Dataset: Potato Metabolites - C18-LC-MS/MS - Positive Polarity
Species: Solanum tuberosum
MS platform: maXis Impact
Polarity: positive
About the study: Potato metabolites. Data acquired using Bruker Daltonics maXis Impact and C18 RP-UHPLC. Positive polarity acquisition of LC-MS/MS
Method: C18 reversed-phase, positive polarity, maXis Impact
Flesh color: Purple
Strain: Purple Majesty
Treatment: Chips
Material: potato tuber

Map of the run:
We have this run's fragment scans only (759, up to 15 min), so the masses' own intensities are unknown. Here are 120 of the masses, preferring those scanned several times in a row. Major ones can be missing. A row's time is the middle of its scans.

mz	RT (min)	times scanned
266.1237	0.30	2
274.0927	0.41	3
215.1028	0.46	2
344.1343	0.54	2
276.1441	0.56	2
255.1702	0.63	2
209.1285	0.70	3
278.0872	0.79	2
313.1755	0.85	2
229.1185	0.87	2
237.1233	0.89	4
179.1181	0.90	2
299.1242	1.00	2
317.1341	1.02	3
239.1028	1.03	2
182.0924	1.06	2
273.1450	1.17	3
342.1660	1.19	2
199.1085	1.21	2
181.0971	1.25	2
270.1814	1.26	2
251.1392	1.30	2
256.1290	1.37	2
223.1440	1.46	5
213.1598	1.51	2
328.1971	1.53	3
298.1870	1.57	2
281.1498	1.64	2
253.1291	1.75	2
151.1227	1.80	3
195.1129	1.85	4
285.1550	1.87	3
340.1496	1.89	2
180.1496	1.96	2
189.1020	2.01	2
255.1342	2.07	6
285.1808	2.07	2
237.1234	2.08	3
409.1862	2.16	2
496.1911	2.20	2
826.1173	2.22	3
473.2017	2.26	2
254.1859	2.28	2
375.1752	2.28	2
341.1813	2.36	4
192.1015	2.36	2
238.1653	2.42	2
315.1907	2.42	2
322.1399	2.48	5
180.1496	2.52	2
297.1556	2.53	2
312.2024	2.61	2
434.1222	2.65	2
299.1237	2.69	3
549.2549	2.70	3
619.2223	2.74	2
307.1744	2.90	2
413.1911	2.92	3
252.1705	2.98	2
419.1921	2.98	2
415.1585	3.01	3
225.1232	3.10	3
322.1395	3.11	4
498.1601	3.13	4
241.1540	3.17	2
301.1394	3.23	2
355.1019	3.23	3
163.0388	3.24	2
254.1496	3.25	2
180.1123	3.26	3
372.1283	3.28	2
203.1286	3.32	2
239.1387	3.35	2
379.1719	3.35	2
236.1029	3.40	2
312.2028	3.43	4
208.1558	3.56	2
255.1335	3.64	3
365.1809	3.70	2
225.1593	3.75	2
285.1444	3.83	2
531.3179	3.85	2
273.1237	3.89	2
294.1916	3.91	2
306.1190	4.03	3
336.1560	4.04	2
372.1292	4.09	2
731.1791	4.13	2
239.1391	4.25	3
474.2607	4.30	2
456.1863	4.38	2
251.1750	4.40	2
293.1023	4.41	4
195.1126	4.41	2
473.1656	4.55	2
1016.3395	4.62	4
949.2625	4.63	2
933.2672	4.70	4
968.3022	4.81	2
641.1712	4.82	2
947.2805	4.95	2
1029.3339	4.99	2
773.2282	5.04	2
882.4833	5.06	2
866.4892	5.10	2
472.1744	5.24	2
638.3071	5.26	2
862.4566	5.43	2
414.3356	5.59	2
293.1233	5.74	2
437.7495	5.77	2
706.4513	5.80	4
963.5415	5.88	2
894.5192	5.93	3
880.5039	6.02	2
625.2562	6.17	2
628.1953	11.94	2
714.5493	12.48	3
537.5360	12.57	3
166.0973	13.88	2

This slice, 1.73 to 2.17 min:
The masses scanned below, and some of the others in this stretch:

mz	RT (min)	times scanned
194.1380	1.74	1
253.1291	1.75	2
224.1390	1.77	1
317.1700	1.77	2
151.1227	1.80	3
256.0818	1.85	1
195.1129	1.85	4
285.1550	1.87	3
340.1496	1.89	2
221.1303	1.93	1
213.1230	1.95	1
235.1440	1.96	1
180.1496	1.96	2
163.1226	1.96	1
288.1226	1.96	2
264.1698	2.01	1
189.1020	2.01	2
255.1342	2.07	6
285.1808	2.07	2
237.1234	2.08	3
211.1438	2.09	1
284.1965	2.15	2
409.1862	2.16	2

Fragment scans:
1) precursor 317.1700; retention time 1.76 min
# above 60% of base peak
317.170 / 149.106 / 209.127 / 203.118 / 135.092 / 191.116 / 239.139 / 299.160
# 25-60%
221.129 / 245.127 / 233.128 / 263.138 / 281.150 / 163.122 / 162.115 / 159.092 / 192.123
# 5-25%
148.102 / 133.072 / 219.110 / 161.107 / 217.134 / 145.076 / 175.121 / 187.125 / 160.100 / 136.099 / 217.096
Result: Ion C14H25N2O6+, likely [M+H]+ of C14H24N2O6; structure open. Likely class: Diazines.
Possible structures for C14H24N2O6 [M+H]+ (probability): CC(c1cnc(C(C)C(O)C(O)CO)cn1)C(O)C(O)CO 0.18; none of these 0.82
Peak assignments: 135.092 = C8H11N2+; 136.099 = C8H12N2+•; 145.076 = C9H9N2+; 149.106 = C9H13N2+; 159.092 = C10H11N2+; 160.100 = C10H12N2+•; 161.107 = C10H13N2+; 162.115 = C10H14N2+•; 163.122 = C10H15N2+; 192.123 = C8H18NO4+; 203.118 = C12H15N2O+; 209.127 = C11H17N2O2+; 217.096 = C12H13N2O2+; 217.134 = C13H17N2O+; 221.129 = C12H17N2O2+; 233.128 = C13H17N2O2+; 239.139 = C12H19N2O3+ (loss of C2H6O3); 245.127 = C14H17N2O2+; 263.138 = C14H19N2O3+ (loss of 3 H2O); 281.150 = C14H21N2O4+ (loss of 2 H2O); 299.160 = C14H23N2O5+ (loss of H2O); 317.170 = precursor

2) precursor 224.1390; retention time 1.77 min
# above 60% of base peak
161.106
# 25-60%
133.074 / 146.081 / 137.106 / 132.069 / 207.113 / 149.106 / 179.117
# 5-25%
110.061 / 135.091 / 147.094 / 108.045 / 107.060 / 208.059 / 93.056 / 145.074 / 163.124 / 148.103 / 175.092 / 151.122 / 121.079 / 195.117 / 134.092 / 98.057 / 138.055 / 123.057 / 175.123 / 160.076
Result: Precursor loses NH3 to 207.113, CH3NO to 179.117, C2H5NO2 to 149.106. Small ions: 110.061 C6H8NO+, 107.060 C6H7N2+. Formula: undetermined. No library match.

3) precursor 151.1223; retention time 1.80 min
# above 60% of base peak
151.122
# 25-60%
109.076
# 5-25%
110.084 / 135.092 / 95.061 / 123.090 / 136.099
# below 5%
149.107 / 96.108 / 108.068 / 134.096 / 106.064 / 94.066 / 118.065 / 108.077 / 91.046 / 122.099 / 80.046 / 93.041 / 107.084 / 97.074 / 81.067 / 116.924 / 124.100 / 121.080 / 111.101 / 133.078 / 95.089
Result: Ion C9H15N2+, likely [M+H]+ of C9H14N2; structure open.
Peak assignments: 94.066 = C6H8N+ (loss of C3H7N); 95.061 = C5H7N2+ (loss of C4H8); 106.064 = C7H8N+ (loss of C2H7N); 108.068 = C6H8N2+•; 109.076 = C6H9N2+ (loss of C3H6); 123.090 = C7H11N2+ (loss of C2H4); 134.096 = C9H12N+ (loss of NH3); 135.092 = C8H11N2+ (loss of CH4); 136.099 = C8H12N2+•; 151.122 = precursor

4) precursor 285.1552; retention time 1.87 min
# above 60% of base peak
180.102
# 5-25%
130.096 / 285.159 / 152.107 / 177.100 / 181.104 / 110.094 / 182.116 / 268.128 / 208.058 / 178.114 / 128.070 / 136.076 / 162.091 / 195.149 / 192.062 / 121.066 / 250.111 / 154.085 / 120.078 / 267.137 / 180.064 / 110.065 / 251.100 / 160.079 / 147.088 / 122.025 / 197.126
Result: Small ions: 136.076 C8H10NO+. Candidate ion formulas, none certain: C12H21N4O4+ 0.40. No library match.

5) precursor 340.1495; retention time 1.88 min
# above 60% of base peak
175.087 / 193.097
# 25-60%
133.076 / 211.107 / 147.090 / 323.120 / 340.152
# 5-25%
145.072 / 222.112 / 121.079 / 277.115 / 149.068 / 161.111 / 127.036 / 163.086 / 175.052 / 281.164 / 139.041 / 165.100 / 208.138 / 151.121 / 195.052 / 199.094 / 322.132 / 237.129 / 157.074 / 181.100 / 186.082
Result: Tentative composition C15H22N3O6+.
Peak assignments: 133.076 = C8H9N2+; 163.086 = C9H11N2O+; 175.087 = C10H11N2O+; 181.100 = C14H13+; 193.097 = C10H13N2O2+; 211.107 = C10H15N2O3+; 222.112 = C12H16NO3+; 340.152 = precursor

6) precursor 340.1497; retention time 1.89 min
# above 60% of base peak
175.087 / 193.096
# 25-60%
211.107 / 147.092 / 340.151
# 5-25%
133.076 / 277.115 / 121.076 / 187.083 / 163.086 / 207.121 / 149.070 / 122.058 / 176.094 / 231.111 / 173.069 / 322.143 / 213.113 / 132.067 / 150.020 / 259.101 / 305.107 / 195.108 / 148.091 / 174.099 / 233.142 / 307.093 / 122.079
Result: Ion C15H22N3O6+, likely [M+H]+ of C15H21N3O6; structure open.
Peak assignments: 121.076 = C7H9N2+; 132.067 = C8H8N2+•; 133.076 = C8H9N2+; 147.092 = C9H11N2+; 149.070 = C8H9N2O+; 163.086 = C9H11N2O+; 173.069 = C10H9N2O+; 175.087 = C10H11N2O+; 176.094 = C10H12N2O+•; 193.096 = C10H13N2O2+; 211.107 = C10H15N2O3+; 231.111 = C13H15N2O2+; 233.142 = C14H19NO2+•; 340.151 = precursor

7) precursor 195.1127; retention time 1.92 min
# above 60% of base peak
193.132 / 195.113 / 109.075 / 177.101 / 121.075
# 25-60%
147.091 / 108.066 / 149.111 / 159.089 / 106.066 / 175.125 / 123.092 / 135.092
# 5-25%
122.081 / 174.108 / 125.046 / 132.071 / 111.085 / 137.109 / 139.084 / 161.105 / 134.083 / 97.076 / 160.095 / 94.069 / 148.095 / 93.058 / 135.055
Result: Ion C10H15N2O2+, likely [M+H]+ of C10H14N2O2; structure open.

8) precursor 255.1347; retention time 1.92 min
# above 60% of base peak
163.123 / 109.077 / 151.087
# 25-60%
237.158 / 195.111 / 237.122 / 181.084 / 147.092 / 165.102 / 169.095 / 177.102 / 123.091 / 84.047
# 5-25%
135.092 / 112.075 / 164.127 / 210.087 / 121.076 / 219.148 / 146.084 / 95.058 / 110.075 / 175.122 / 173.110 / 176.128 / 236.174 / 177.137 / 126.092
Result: Precursor loses C5H7NO3 to 126.092, C6H10O4 to 109.077. Small ions: 163.123 C10H15N2+, 126.092 C7H12NO+, 121.076 C7H9N2+. Formula: undetermined. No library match.

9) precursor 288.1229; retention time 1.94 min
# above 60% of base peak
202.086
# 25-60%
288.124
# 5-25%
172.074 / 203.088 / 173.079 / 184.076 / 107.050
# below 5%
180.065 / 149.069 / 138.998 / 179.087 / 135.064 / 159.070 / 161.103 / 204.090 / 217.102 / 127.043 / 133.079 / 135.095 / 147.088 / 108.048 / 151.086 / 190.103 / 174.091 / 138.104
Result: Ion C16H18NO4+, likely [M+H]+ of C16H17NO4; structure open.
Possible structures for C16H17NO4 [M+H]+ (probability): flexinine, OC1CC2N3CCC2(c2cc4c(cc2C3)OCO4)C2OC12 0.11; C=COc1ccc2c(C)cc(=O)n(CC3OCCO3)c2c1 0.04; none of these 0.85
Peak assignments: 107.050 = C7H7O+; 172.074 = C11H10NO+; 180.065 = C9H10NO3+; 184.076 = C12H10NO+; 202.086 = C12H12NO2+ (loss of C4H6O2); 288.124 = precursor

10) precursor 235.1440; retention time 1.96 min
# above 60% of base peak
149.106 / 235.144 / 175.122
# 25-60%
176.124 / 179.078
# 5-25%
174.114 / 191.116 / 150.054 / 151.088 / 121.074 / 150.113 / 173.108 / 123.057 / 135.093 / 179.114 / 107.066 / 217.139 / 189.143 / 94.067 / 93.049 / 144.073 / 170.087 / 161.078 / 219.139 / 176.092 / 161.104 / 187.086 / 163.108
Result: Tentative composition C13H19N2O2+.
Peak assignments: 149.106 = C9H13N2+ (loss of C4H6O2); 150.054 = C8H8NO2+ (loss of C5H11N); 151.088 = C8H11N2O+ (loss of C5H8O); 173.108 = C11H13N2+ (loss of C2H6O2); 174.114 = C11H14N2+•; 175.122 = C11H15N2+ (loss of C2H4O2); 187.086 = C11H11N2O+; 191.116 = C11H15N2O+ (loss of C2H4O); 235.144 = precursor

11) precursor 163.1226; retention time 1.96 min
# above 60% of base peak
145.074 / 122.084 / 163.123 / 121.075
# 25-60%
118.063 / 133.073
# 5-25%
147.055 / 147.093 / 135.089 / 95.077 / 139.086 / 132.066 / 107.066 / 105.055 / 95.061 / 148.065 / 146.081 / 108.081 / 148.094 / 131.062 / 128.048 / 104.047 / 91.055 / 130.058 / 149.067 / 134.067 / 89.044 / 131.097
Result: Ion C10H15N2+, likely [M+H]+ of C10H14N2; structure open. Much of the strong signal is not assigned to this ion.

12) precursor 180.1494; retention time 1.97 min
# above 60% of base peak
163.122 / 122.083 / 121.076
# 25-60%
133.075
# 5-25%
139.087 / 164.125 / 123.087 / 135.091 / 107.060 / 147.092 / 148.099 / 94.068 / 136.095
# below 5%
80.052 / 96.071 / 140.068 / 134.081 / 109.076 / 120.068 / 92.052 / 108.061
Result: Elutes with scan 11, and the two masses fit one molecule, C10H14N2, as [M+H]+ there and [M+NH4]+ here. So this ion is probably C10H18N3+.
Peak assignments: 107.060 = C6H7N2+ (loss of C4H11N); 109.076 = C6H9N2+ (loss of C4H9N); 121.076 = C7H9N2+ (loss of C3H9N); 122.083 = C7H10N2+•; 135.091 = C8H11N2+ (loss of C2H7N); 163.122 = C10H15N2+ (loss of NH3)

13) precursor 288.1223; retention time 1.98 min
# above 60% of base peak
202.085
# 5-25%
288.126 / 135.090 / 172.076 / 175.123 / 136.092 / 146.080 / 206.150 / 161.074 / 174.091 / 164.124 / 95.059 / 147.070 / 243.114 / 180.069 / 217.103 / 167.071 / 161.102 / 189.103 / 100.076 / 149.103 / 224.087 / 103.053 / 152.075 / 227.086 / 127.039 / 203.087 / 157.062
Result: Ion C16H18NO4+, likely [M+H]+ of C16H17NO4; structure open.
Peak assignments: 100.076 = C5H10NO+; 127.039 = C6H7O3+; 146.080 = C6H12NO3+; 167.071 = C9H11O3+; 172.076 = C11H10NO+; 174.091 = C11H12NO+; 202.085 = C12H12NO2+ (loss of C4H6O2); 288.126 = precursor

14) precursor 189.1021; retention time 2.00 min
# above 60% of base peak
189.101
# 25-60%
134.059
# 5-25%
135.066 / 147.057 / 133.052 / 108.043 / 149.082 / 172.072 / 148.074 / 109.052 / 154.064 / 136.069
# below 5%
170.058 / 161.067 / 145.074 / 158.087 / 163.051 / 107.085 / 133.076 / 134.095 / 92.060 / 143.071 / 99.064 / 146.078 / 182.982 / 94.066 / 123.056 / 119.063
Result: Ion C11H13N2O+, likely [M+H]+ of C11H12N2O; structure open.

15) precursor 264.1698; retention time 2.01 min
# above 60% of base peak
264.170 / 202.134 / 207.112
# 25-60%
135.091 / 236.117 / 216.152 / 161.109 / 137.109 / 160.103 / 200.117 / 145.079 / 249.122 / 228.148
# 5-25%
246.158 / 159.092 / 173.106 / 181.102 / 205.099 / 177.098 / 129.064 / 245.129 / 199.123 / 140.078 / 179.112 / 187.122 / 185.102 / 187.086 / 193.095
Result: Precursor loses H2O to 246.158, 2 H2O to 228.148, C3H9NO2 to 173.106. Candidate ion formulas, none certain: C14H22N3O2+ 0.60. The first would be C14H21N3O2 as [M+H]+. Under C14H22N3O2+: assigned product ions: 246.158 C14H20N3O+, 228.148 C14H18N3+, 207.112 C11H15N2O2+, 202.134 C12H16N3+, 200.117 C12H14N3+, 199.123 C13H15N2+, 187.122 C12H15N2+, 187.086 C11H11N2O+, 173.106 C11H13N2+, 159.092 C10H11N2+, 135.091 C8H11N2+. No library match.

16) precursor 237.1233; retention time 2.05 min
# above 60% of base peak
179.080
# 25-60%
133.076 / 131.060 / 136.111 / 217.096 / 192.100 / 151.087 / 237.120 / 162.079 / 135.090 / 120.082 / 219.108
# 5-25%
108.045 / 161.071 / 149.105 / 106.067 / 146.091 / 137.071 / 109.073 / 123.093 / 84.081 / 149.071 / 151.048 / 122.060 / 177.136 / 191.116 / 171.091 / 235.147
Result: Ion C12H17N2O3+, likely [M+H]+ of C12H16N2O3; structure open.
Peak assignments: 84.081 = C5H10N+; 108.045 = C6H6NO+; 120.082 = C8H10N+; 122.060 = C7H8NO+; 131.060 = C8H7N2+; 133.076 = C8H9N2+; 136.111 = C9H14N+; 137.071 = C7H9N2O+; 149.071 = C8H9N2O+ (loss of C4H8O2); 151.087 = C8H11N2O+ (loss of C4H6O2); 161.071 = C9H9N2O+ (loss of C3H8O2); 162.079 = C9H10N2O+•; 171.091 = C11H11N2+; 179.080 = C9H11N2O2+ (loss of C3H6O)

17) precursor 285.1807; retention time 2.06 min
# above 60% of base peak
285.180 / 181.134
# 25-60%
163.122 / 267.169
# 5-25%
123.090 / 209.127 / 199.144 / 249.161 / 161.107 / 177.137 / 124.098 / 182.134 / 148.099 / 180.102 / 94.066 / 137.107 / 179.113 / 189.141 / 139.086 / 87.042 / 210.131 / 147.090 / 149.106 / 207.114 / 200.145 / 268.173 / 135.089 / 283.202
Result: The ion is C14H25N2O4+.
Peak assignments: 94.066 = C6H8N+; 137.107 = C8H13N2+; 139.086 = C7H11N2O+; 148.099 = C9H12N2+•; 163.122 = C10H15N2+; 177.137 = C11H17N2+; 180.102 = C10H14NO2+; 181.134 = C10H17N2O+; 199.144 = C10H19N2O2+ (loss of C4H6O2); 207.114 = C11H15N2O2+; 209.127 = C11H17N2O2+ (loss of C3H8O2); 249.161 = C14H21N2O2+ (loss of 2 H2O); 267.169 = C14H23N2O3+ (loss of H2O); 285.180 = precursor

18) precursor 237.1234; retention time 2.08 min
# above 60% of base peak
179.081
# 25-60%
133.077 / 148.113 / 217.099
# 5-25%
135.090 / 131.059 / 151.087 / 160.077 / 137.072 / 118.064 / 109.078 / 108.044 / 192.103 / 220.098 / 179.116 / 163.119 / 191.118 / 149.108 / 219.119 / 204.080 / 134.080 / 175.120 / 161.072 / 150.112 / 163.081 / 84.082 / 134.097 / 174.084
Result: Ion C12H17N2O3+, likely [M+H]+ of C12H16N2O3; structure open.
Peak assignments: 84.082 = C5H10N+; 108.044 = C6H6NO+; 118.064 = C8H8N+; 131.059 = C8H7N2+; 134.097 = C9H12N+; 137.072 = C7H9N2O+; 149.108 = C9H13N2+ (loss of C3H4O3); 151.087 = C8H11N2O+ (loss of C4H6O2); 160.077 = C10H10NO+ (loss of C2H7NO2); 179.081 = C9H11N2O2+ (loss of C3H6O); 191.118 = C11H15N2O+ (loss of CH2O2); 220.098 = C12H14NO3+ (loss of NH3)

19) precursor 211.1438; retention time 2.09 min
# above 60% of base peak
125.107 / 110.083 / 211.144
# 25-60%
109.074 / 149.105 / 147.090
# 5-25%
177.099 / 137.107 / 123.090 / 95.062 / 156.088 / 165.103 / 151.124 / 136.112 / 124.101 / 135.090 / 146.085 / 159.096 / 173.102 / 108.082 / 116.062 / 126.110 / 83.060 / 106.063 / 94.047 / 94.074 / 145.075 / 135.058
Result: Precursor loses C2H5NO2 to 136.112. Small ions: 137.107 C8H13N2+, 136.112 C9H14N+, 125.107 C7H13N2+, 108.082 C7H10N+, 83.060 C4H7N2+. Formula: undetermined. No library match.

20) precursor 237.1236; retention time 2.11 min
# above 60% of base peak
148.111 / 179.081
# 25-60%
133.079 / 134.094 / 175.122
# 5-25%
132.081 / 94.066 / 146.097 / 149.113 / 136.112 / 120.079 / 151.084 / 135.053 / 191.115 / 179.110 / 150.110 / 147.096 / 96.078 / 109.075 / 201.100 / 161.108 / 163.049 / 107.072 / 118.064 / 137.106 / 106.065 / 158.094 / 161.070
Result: Ion C12H17N2O3+, likely [M+H]+ of C12H16N2O3; structure open.
Peak assignments: 94.066 = C6H8N+; 106.065 = C7H8N+; 109.075 = C6H9N2+; 118.064 = C8H8N+; 132.081 = C9H10N+; 136.112 = C9H14N+; 137.106 = C8H13N2+; 146.097 = C10H12N+ (loss of C2H5NO3); 148.111 = C10H14N+ (loss of C2H3NO3); 161.070 = C9H9N2O+ (loss of C3H8O2); 161.108 = C10H13N2+ (loss of C2H4O3); 175.122 = C11H15N2+ (loss of CH2O3); 179.081 = C9H11N2O2+ (loss of C3H6O)

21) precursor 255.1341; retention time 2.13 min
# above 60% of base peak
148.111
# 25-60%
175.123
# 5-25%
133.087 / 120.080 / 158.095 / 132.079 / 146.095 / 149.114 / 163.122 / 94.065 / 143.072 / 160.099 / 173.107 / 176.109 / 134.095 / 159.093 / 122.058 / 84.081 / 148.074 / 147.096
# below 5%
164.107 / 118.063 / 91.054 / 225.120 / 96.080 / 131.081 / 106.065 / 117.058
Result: Ion C12H19N2O4+, likely [M+H]+ of C12H18N2O4; structure open.
Peak assignments: 84.081 = C5H10N+; 94.065 = C6H8N+; 120.080 = C8H10N+; 133.087 = C6H13O3+; 148.111 = C10H14N+; 159.093 = C10H11N2+; 163.122 = C10H15N2+ (loss of C2H4O4); 164.107 = C10H14NO+ (loss of C2H5NO3); 173.107 = C11H13N2+; 175.123 = C11H15N2+ (loss of CH4O4)

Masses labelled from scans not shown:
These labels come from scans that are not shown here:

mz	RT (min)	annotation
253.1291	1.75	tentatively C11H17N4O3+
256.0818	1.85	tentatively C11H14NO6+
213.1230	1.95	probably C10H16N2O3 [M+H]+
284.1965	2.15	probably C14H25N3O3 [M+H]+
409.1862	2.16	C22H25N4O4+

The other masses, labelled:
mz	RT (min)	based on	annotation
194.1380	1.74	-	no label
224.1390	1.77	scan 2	no label
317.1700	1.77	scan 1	probably C14H24N2O6 [M+H]+
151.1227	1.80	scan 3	probably C9H14N2 [M+H]+
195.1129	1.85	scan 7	probably C10H14N2O2 [M+H]+
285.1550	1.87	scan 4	no label
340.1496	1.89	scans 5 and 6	probably C15H21N3O6 [M+H]+
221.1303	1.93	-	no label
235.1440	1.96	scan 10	tentatively C13H19N2O2+
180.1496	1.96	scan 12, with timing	probably [M+NH4]+ of the molecule that gives 163.1226 (C10H14N2)
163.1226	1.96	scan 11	probably C10H14N2 [M+H]+ (the spectrum may be mixed)
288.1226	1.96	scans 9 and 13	probably C16H17NO4 [M+H]+
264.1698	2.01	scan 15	no label
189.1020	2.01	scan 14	probably C11H12N2O [M+H]+
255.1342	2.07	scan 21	probably C12H18N2O4 [M+H]+
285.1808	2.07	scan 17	C14H25N2O4+
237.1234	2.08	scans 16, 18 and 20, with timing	probably [M+H-H2O]+ of the molecule that gives 255.1342 (C12H18N2O4)
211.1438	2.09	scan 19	no label

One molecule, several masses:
- At 1.96 min, 2 masses probably come from one molecule, C10H14N2: 163.1226 [M+H]+ and 180.1496 [M+NH4]+.
- At 2.07 min, 2 masses probably come from one molecule, C12H18N2O4: 255.1342 [M+H]+ and 237.1234 [M+H-H2O]+.